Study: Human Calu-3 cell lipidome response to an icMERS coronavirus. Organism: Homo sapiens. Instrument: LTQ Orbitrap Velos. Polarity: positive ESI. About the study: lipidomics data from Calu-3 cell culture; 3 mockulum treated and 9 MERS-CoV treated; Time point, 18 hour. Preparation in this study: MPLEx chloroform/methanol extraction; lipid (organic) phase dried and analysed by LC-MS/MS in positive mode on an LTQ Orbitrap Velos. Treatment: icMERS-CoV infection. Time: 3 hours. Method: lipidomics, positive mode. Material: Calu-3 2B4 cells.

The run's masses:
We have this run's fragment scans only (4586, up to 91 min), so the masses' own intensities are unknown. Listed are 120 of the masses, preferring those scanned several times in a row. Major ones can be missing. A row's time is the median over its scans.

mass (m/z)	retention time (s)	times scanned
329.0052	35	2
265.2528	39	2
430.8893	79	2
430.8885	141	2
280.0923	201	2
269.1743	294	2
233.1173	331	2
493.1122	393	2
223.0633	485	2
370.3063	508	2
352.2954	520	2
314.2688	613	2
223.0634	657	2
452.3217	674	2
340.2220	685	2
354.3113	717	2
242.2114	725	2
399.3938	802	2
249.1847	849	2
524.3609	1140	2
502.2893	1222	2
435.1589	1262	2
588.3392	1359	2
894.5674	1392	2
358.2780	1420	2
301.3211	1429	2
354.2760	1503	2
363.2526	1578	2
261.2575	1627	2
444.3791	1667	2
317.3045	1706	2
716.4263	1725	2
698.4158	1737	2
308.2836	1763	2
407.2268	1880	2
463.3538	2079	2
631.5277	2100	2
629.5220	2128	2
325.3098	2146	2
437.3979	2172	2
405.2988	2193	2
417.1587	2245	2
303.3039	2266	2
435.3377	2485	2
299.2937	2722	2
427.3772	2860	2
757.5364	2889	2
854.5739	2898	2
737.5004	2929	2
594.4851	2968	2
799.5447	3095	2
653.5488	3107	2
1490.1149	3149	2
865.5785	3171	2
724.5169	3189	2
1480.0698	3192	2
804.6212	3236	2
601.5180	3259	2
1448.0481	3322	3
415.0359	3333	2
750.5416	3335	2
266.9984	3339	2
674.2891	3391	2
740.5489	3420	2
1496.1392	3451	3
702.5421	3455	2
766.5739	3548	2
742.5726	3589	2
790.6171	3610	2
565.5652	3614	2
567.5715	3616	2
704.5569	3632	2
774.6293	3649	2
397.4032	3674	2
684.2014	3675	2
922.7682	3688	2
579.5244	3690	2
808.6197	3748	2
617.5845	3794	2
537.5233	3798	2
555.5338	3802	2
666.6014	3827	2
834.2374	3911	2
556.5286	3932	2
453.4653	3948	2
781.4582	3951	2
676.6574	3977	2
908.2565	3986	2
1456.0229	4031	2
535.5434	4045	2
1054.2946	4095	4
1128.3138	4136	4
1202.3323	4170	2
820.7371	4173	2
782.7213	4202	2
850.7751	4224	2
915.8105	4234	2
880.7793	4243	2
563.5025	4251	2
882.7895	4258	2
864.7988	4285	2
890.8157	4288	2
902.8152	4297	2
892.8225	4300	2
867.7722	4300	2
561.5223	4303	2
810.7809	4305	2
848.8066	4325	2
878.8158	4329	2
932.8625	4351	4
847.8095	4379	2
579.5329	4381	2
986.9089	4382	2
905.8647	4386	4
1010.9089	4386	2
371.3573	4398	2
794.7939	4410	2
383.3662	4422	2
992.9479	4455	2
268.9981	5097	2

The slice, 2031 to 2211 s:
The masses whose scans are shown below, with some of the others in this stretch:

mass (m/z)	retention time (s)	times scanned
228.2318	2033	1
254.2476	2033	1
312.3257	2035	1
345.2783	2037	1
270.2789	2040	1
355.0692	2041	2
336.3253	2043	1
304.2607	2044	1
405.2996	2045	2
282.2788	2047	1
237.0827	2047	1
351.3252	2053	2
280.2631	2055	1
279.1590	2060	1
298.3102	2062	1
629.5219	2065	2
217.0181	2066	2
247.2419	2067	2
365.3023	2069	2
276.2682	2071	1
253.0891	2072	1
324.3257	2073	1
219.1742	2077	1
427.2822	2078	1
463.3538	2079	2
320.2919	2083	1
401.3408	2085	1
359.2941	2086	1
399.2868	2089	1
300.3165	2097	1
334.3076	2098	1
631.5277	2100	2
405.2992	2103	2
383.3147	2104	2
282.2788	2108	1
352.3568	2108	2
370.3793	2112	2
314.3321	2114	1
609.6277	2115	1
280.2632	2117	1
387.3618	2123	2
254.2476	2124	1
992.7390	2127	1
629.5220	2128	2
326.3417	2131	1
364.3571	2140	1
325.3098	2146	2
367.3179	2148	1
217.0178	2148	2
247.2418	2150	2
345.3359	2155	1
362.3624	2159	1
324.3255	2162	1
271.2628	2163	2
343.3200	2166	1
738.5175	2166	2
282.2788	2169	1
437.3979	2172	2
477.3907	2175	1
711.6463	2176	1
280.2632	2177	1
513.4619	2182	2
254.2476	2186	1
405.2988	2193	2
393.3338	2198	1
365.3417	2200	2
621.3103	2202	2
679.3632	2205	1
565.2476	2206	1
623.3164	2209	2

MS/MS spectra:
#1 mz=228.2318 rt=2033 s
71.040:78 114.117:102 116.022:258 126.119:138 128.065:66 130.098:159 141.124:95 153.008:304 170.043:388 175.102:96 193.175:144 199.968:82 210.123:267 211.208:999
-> Best ion formula, uncertain: C14H30NO+. Some main peaks are unassigned, so the spectrum may be mixed.

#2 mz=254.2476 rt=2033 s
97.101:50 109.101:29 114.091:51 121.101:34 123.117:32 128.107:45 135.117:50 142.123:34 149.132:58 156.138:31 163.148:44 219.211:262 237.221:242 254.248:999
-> Ion C16H32NO+, likely [M+H]+ of C16H31NO; structure open. Estimated probability 0.91. Likely class: Fatty Acyls.
Fragment ions:
  m/z 254.248 precursor
  m/z 237.221 C16H29O+ loss of NH3
  m/z 219.211 C16H27+ loss of H2O + NH3
  m/z 156.138 C9H18NO+ loss of C7H14
  m/z 142.123 C8H16NO+
  m/z 135.117 C10H15+
  m/z 128.107 C7H14NO+
  m/z 123.117 C9H15+
  m/z 121.101 C9H13+
  m/z 114.091 C6H12NO+
  m/z 109.101 C8H13+
  m/z 97.101 C7H13+

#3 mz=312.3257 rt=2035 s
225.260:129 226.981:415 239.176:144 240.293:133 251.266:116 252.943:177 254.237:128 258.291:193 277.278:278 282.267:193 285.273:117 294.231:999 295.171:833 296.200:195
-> Best ion formula, uncertain: C20H42NO+. Some main peaks are unassigned, so the spectrum may be mixed.

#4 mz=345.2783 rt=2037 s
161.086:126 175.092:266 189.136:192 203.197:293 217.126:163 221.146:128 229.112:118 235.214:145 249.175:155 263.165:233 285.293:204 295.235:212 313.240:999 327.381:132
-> The ion is C23H37O2+. This scan alone may not settle the call. Some main peaks are unassigned, so the spectrum may be mixed.

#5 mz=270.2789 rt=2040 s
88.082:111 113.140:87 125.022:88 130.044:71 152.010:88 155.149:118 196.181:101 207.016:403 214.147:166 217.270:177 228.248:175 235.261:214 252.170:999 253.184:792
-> Best ion formula, uncertain: C17H36NO+. This scan alone may not settle the call. Some main peaks are unassigned, so the spectrum may be mixed.

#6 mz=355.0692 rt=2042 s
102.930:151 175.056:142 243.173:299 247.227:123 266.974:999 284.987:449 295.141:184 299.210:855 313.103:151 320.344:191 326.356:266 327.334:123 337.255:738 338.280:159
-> Reads as siloxane background ion. This scan alone may not settle the call. Estimated probability 0.93.

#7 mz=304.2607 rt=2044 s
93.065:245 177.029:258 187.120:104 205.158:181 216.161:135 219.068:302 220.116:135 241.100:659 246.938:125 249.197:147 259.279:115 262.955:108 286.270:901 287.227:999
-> The ion is C18H35NNaO+. This ion alone may not settle the call. Some main peaks are unassigned, so the spectrum may be mixed.

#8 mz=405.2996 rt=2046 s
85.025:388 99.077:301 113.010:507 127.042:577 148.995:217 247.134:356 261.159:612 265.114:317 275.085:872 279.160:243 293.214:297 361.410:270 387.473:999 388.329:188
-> Best ion formula, uncertain: C25H41O4+. This scan alone may not settle the call. Some main peaks are unassigned, so the spectrum may be mixed.

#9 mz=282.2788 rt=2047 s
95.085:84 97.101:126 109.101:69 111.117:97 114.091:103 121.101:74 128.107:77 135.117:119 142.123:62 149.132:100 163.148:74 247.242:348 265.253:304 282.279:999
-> Tentatively the lipid FA 18:1 amide (C18H35NO, [M+H]+). Estimated probability 0.61.
Fragment ions:
  m/z 282.279 precursor
  m/z 265.253 C18H33O+ loss of NH3
  m/z 247.242 C18H31+ loss of H2O + NH3
  m/z 149.132 C11H17+
  m/z 142.123 C8H16NO+
  m/z 135.117 C10H15+
  m/z 128.107 C7H14NO+
  m/z 121.101 C9H13+
  m/z 114.091 C6H12NO+
  m/z 111.117 C8H15+
  m/z 109.101 C8H13+
  m/z 97.101 C7H13+
  m/z 95.085 C7H11+

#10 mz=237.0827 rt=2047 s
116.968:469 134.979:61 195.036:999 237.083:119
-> Reads as inorganic or metal-containing ion. Estimated probability 0.93.

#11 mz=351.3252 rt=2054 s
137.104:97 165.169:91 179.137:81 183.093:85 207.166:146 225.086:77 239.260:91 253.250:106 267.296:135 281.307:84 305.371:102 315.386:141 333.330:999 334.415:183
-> The ion is C23H43O2+. This scan alone may not settle the call. Some main peaks are unassigned, so the spectrum may be mixed.

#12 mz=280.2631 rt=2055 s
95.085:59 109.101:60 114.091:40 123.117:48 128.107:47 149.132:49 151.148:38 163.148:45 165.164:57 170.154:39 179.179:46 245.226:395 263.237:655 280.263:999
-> The ion is C18H34NO+. Estimated probability 1.00. Likely class: Fatty Acyls.
Fragment ions:
  m/z 280.263 precursor
  m/z 263.237 C18H31O+ loss of NH3
  m/z 245.226 C18H29+ loss of H2O + NH3
  m/z 179.179 C13H23+
  m/z 170.154 C10H20NO+
  m/z 165.164 C12H21+
  m/z 163.148 C12H19+
  m/z 151.148 C11H19+
  m/z 149.132 C11H17+
  m/z 128.107 C7H14NO+
  m/z 123.117 C9H15+
  m/z 114.091 C6H12NO+
  m/z 109.101 C8H13+
  m/z 95.085 C7H11+

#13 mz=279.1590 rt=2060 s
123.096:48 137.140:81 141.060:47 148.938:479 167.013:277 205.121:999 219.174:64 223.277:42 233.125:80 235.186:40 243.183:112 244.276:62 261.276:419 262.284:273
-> Best ion formula, uncertain: C16H23O4+. Some main peaks are unassigned, so the spectrum may be mixed.

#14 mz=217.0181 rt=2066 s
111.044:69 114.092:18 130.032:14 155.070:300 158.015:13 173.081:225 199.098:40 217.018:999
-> By mass alone: 111.044 C6H7O2+.

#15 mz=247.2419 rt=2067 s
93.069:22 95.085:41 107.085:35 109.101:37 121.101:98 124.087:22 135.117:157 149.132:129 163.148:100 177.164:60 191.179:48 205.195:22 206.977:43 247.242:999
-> The ion is C18H31+. Estimated probability 1.00.
Fragment ions:
  m/z 247.242 precursor
  m/z 205.195 C15H25+ loss of C3H6
  m/z 191.179 C14H23+ loss of C4H8
  m/z 177.164 C13H21+ loss of C5H10
  m/z 163.148 C12H19+ loss of C6H12
  m/z 149.132 C11H17+ loss of C7H14
  m/z 135.117 C10H15+
  m/z 121.101 C9H13+
  m/z 109.101 C8H13+
  m/z 107.085 C8H11+
  m/z 95.085 C7H11+
  m/z 93.069 C7H9+

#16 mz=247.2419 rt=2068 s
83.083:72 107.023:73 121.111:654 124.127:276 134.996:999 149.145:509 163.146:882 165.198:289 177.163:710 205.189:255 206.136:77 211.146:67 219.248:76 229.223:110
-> The ion is C18H31+. This scan alone may not settle the call. Some main peaks are unassigned, so the spectrum may be mixed.

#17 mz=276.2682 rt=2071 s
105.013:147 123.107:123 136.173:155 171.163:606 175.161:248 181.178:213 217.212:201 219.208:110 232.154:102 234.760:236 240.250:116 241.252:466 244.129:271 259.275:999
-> The ion is C19H34N+. This scan alone may not settle the call. Some main peaks are unassigned, so the spectrum may be mixed.

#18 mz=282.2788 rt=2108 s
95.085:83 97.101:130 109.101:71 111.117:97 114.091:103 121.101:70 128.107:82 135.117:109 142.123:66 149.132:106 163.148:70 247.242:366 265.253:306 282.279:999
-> FA 18:1 amide, C18H35NO, [M+H]+ (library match). Compound class: fatty acid amide.
Fragment ions:
  m/z 282.279 precursor
  m/z 265.253 C18H33O+ loss of NH3
  m/z 247.242 C18H31+ loss of H2O + NH3
  m/z 149.132 C11H17+
  m/z 142.123 C8H16NO+
  m/z 135.117 C10H15+
  m/z 128.107 C7H14NO+
  m/z 121.101 C9H13+
  m/z 114.091 C6H12NO+
  m/z 111.117 C8H15+
  m/z 109.101 C8H13+
  m/z 97.101 C7H13+
  m/z 95.085 C7H11+

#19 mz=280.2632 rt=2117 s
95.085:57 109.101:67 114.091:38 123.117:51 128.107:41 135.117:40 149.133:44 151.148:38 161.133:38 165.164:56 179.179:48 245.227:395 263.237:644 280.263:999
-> The ion is C18H34NO+. Estimated probability 1.00. Likely class: Fatty Acyls.
Fragment ions:
  m/z 280.263 precursor
  m/z 263.237 C18H31O+ loss of NH3
  m/z 245.227 C18H29+ loss of H2O + NH3
  m/z 179.179 C13H23+
  m/z 165.164 C12H21+
  m/z 151.148 C11H19+
  m/z 149.133 C11H17+
  m/z 135.117 C10H15+
  m/z 128.107 C7H14NO+
  m/z 123.117 C9H15+
  m/z 114.091 C6H12NO+
  m/z 109.101 C8H13+
  m/z 95.085 C7H11+

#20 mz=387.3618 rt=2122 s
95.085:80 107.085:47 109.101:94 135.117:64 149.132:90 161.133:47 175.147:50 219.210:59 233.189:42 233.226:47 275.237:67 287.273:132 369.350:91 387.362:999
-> The ion is C27H47O+. Estimated probability 1.00. Likely class: Steroids and steroid derivatives.
Fragment ions:
  m/z 387.362 precursor
  m/z 369.350 C27H45+ loss of H2O
  m/z 287.273 C21H35+
  m/z 275.237 C19H31O+
  m/z 233.226 C17H29+
  m/z 233.189 C16H25O+
  m/z 219.210 C16H27+
  m/z 161.133 C12H17+
  m/z 149.132 C11H17+
  m/z 135.117 C10H15+
  m/z 109.101 C8H13+
  m/z 107.085 C8H11+
  m/z 95.085 C7H11+

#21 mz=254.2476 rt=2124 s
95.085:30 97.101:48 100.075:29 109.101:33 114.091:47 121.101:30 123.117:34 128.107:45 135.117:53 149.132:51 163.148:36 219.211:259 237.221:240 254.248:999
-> Ion C16H32NO+, likely [M+H]+ of C16H31NO; structure open. Estimated probability 0.91. Likely class: Fatty Acyls.
Fragment ions:
  m/z 254.248 precursor
  m/z 237.221 C16H29O+ loss of NH3
  m/z 219.211 C16H27+ loss of H2O + NH3
  m/z 135.117 C10H15+
  m/z 128.107 C7H14NO+
  m/z 123.117 C9H15+
  m/z 121.101 C9H13+
  m/z 114.091 C6H12NO+
  m/z 109.101 C8H13+
  m/z 100.075 C5H10NO+
  m/z 97.101 C7H13+
  m/z 95.085 C7H11+

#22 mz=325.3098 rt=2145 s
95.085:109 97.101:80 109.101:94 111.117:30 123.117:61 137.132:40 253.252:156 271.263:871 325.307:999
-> Tentative formulas, best first: C21H41O2+ 0.89. The first would be C21H40O2 as [M+H]+. Assuming C21H41O2+: fragment formulas: 271.263 C17H35O2+, 253.252 C17H33O+, 137.132 C10H17+, 123.117 C9H15+, 109.101 C8H13+, 97.101 C7H13+, 95.085 C7H11+.

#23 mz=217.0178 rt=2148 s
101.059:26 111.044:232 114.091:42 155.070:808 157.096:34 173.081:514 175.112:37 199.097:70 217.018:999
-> By mass alone: 111.044 C6H7O2+.

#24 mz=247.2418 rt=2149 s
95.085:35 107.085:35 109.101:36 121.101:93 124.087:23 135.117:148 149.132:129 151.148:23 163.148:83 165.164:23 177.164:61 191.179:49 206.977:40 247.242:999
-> The ion is C18H31+. Estimated probability 1.00.
Fragment ions:
  m/z 247.242 precursor
  m/z 191.179 C14H23+ loss of C4H8
  m/z 177.164 C13H21+ loss of C5H10
  m/z 165.164 C12H21+ loss of C6H10
  m/z 163.148 C12H19+ loss of C6H12
  m/z 151.148 C11H19+ loss of C7H12
  m/z 149.132 C11H17+ loss of C7H14
  m/z 135.117 C10H15+
  m/z 121.101 C9H13+
  m/z 109.101 C8H13+
  m/z 107.085 C8H11+
  m/z 95.085 C7H11+

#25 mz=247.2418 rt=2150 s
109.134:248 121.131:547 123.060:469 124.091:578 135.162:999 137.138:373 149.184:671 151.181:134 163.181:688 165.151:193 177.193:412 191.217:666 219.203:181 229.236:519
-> The ion is C18H31+. This scan alone may not settle the call. Some main peaks are unassigned, so the spectrum may be mixed.

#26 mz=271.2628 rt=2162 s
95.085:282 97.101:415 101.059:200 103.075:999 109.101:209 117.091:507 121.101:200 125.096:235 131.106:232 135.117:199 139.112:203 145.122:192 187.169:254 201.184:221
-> The ion is C17H35O2+. Estimated probability 1.00. Likely class: Fatty Acyls.
Fragment ions:
  m/z 187.169 C11H23O2+ loss of C6H12
  m/z 145.122 C8H17O2+
  m/z 139.112 C9H15O+
  m/z 135.117 C10H15+
  m/z 131.106 C7H15O2+
  m/z 125.096 C8H13O+
  m/z 121.101 C9H13+
  m/z 117.091 C6H13O2+
  m/z 109.101 C8H13+
  m/z 103.075 C5H11O2+
  m/z 101.059 C5H9O2+
  m/z 97.101 C7H13+
  m/z 95.085 C7H11+

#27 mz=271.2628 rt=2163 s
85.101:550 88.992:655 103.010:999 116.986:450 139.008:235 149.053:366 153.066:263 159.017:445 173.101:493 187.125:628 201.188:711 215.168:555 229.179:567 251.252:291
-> Best ion formula, uncertain: C17H35O2+. Some main peaks are unassigned, so the spectrum may be mixed.

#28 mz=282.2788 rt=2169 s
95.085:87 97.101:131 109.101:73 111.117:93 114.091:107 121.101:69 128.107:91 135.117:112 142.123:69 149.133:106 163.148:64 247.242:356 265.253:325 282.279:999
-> [M+H]+ of FA 18:1 amide, C18H35NO; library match, given at the level the spectrum supports. (fatty acid amide).
Fragment ions:
  m/z 282.279 precursor
  m/z 265.253 C18H33O+ loss of NH3
  m/z 247.242 C18H31+ loss of H2O + NH3
  m/z 149.133 C11H17+
  m/z 142.123 C8H16NO+
  m/z 135.117 C10H15+
  m/z 128.107 C7H14NO+
  m/z 121.101 C9H13+
  m/z 114.091 C6H12NO+
  m/z 111.117 C8H15+
  m/z 109.101 C8H13+
  m/z 97.101 C7H13+
  m/z 95.085 C7H11+

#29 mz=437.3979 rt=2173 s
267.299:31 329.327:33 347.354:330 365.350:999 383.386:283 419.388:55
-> Best ion formula, uncertain: C28H53O3+. This scan alone may not settle the call. Some main peaks are unassigned, so the spectrum may be mixed.

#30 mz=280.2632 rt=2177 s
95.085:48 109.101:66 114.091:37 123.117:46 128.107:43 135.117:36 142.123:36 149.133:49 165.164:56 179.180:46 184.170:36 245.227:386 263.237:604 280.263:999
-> The ion is C18H34NO+. Estimated probability 1.00.
Fragment ions:
  m/z 280.263 precursor
  m/z 263.237 C18H31O+ loss of NH3
  m/z 245.227 C18H29+ loss of H2O + NH3
  m/z 184.170 C11H22NO+ loss of C7H12
  m/z 179.180 C13H23+
  m/z 165.164 C12H21+
  m/z 149.133 C11H17+
  m/z 142.123 C8H16NO+
  m/z 135.117 C10H15+
  m/z 128.107 C7H14NO+
  m/z 123.117 C9H15+
  m/z 114.091 C6H12NO+
  m/z 109.101 C8H13+
  m/z 95.085 C7H11+

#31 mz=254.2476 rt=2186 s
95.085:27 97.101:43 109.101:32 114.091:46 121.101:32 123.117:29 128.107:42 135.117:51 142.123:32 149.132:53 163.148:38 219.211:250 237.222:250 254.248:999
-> Ion C16H32NO+, likely [M+H]+ of C16H31NO; structure open. Estimated probability 0.91. Likely class: Fatty Acyls.
Fragment ions:
  m/z 254.248 precursor
  m/z 237.222 C16H29O+ loss of NH3
  m/z 219.211 C16H27+ loss of H2O + NH3
  m/z 142.123 C8H16NO+
  m/z 135.117 C10H15+
  m/z 128.107 C7H14NO+
  m/z 123.117 C9H15+
  m/z 121.101 C9H13+
  m/z 114.091 C6H12NO+
  m/z 109.101 C8H13+
  m/z 97.101 C7H13+
  m/z 95.085 C7H11+

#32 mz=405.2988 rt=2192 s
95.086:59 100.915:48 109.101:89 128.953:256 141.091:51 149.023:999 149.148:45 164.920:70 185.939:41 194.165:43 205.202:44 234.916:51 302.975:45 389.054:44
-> Best ion formula, uncertain: C25H41O4+. This scan alone may not settle the call. Estimated probability 0.73.
Fragment ions:
  m/z 149.023 C8H5O3+
  m/z 141.091 C8H13O2+
  m/z 109.101 C8H13+
  m/z 95.086 C7H11+

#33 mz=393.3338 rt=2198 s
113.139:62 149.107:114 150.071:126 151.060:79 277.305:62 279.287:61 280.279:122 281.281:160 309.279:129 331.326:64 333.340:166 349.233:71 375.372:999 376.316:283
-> By mass alone: 151.060 C5H11O5+, 149.107 C9H13N2+.

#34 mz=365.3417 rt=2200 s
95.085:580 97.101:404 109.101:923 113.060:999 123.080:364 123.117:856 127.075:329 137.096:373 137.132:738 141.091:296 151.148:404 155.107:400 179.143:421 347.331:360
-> The ion is C24H45O2+. Estimated probability 0.96.
Fragment ions:
  m/z 347.331 C24H43O+ loss of H2O
  m/z 179.143 C12H19O+
  m/z 155.107 C9H15O2+
  m/z 151.148 C11H19+
  m/z 141.091 C8H13O2+
  m/z 137.132 C10H17+
  m/z 137.096 C9H13O+
  m/z 127.075 C7H11O2+
  m/z 123.117 C9H15+
  m/z 123.080 C8H11O+
  m/z 113.060 C6H9O2+
  m/z 109.101 C8H13+
  m/z 97.101 C7H13+
  m/z 95.085 C7H11+

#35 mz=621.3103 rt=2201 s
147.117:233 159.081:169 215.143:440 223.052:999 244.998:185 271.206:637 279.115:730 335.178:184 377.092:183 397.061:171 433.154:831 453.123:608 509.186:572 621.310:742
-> Ion C33H51O7P2+, likely [M+H]+ of C33H50O7P2; structure open. Estimated probability 0.95. Likely class: Benzene and substituted derivatives.
Fragment ions:
  m/z 621.310 precursor
  m/z 509.186 C25H35O7P2+
  m/z 453.123 C21H27O7P2+
  m/z 433.154 C19H31O7P2+
  m/z 397.061 C17H19O7P2+
  m/z 377.092 C15H23O7P2+
  m/z 335.178 C19H28O3P+
  m/z 279.115 C15H20O3P+
  m/z 271.206 C19H27O+
  m/z 244.998 C5H11O7P2+
  m/z 223.052 C11H12O3P+
  m/z 215.143 C15H19O+
  m/z 159.081 C11H11O+
  m/z 147.117 C11H15+

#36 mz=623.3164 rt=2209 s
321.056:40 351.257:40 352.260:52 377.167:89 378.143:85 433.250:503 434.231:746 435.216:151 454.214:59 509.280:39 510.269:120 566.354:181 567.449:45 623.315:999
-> Best ion formula, uncertain: C33H51O7P2+. What was isolated is the M+2 isotope of that ion.

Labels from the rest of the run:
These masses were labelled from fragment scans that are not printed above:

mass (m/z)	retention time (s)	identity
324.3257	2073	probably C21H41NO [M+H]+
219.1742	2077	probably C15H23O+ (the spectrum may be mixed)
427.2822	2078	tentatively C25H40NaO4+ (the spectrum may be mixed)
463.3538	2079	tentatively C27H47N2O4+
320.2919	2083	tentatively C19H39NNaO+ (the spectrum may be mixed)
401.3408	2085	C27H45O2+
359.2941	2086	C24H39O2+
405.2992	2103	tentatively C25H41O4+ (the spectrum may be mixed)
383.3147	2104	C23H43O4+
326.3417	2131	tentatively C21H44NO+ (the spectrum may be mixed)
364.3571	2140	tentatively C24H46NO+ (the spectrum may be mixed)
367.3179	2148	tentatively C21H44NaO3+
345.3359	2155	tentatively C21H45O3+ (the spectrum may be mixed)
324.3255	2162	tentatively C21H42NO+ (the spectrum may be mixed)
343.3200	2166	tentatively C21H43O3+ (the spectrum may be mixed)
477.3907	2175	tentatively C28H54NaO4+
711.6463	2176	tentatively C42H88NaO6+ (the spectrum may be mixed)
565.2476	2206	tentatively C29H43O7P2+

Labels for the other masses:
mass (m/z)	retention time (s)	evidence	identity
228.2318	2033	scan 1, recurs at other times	tentatively C14H30NO+ (the spectrum may be mixed) (perhaps background, or a peak's tail)
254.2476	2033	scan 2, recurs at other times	probably C16H31NO [M+H]+ (perhaps background, or a peak's tail)
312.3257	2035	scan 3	tentatively C20H42NO+ (the spectrum may be mixed)
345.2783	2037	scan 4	probably C23H37O2+ (the spectrum may be mixed)
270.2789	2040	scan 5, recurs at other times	tentatively C17H36NO+ (the spectrum may be mixed) (perhaps background, or a peak's tail)
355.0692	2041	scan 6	probably a siloxane background ion
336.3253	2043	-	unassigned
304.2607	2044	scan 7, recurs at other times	probably C18H35NNaO+ (the spectrum may be mixed) (perhaps background, or a peak's tail)
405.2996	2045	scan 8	tentatively C25H41O4+ (the spectrum may be mixed)
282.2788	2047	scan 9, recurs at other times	tentatively FA 18:1 amide, C18H35NO [M+H]+, usually a lab contaminant (perhaps background, or a peak's tail)
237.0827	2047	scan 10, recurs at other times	probably an inorganic or metal-containing ion (perhaps background, or a peak's tail)
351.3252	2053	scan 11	probably C23H43O2+ (the spectrum may be mixed)
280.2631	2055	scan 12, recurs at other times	C18H34NO+ (perhaps background, or a peak's tail)
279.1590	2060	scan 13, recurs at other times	tentatively C16H23O4+ (the spectrum may be mixed) (perhaps background, or a peak's tail)
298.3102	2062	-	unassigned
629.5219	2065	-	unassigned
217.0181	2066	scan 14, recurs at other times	unassigned (perhaps background, or a peak's tail)
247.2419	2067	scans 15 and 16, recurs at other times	C18H31+ (perhaps background, or a peak's tail)
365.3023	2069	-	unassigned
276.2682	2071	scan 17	probably C19H34N+ (the spectrum may be mixed)
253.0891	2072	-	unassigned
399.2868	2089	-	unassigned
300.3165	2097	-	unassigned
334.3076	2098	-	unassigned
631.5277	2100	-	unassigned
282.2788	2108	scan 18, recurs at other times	putatively FA 18:1 amide, C18H35NO [M+H]+, usually a lab contaminant (perhaps background, or a peak's tail)
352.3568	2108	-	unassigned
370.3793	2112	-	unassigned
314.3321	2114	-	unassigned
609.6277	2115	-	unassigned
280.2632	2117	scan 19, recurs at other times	C18H34NO+ (perhaps background, or a peak's tail)
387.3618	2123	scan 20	C27H47O+
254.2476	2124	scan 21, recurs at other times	probably C16H31NO [M+H]+ (perhaps background, or a peak's tail)
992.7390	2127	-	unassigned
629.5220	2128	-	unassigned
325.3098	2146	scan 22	unassigned
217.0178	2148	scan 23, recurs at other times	unassigned (perhaps background, or a peak's tail)
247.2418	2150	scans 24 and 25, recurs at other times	C18H31+ (perhaps background, or a peak's tail)
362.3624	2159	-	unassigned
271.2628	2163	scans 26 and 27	C17H35O2+
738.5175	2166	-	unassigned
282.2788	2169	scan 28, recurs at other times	putatively FA 18:1 amide, C18H35NO [M+H]+, usually a lab contaminant (perhaps background, or a peak's tail)
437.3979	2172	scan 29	tentatively C28H53O3+ (the spectrum may be mixed)
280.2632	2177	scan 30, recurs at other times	C18H34NO+ (perhaps background, or a peak's tail)
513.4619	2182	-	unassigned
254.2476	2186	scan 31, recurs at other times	probably C16H31NO [M+H]+ (perhaps background, or a peak's tail)
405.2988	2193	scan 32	tentatively C25H41O4+
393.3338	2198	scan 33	unassigned
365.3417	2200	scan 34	C24H45O2+
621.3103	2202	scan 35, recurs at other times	probably C33H50O7P2 [M+H]+ (perhaps background, or a peak's tail)
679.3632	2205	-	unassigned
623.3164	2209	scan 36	perhaps an isotope peak of C33H51O7P2+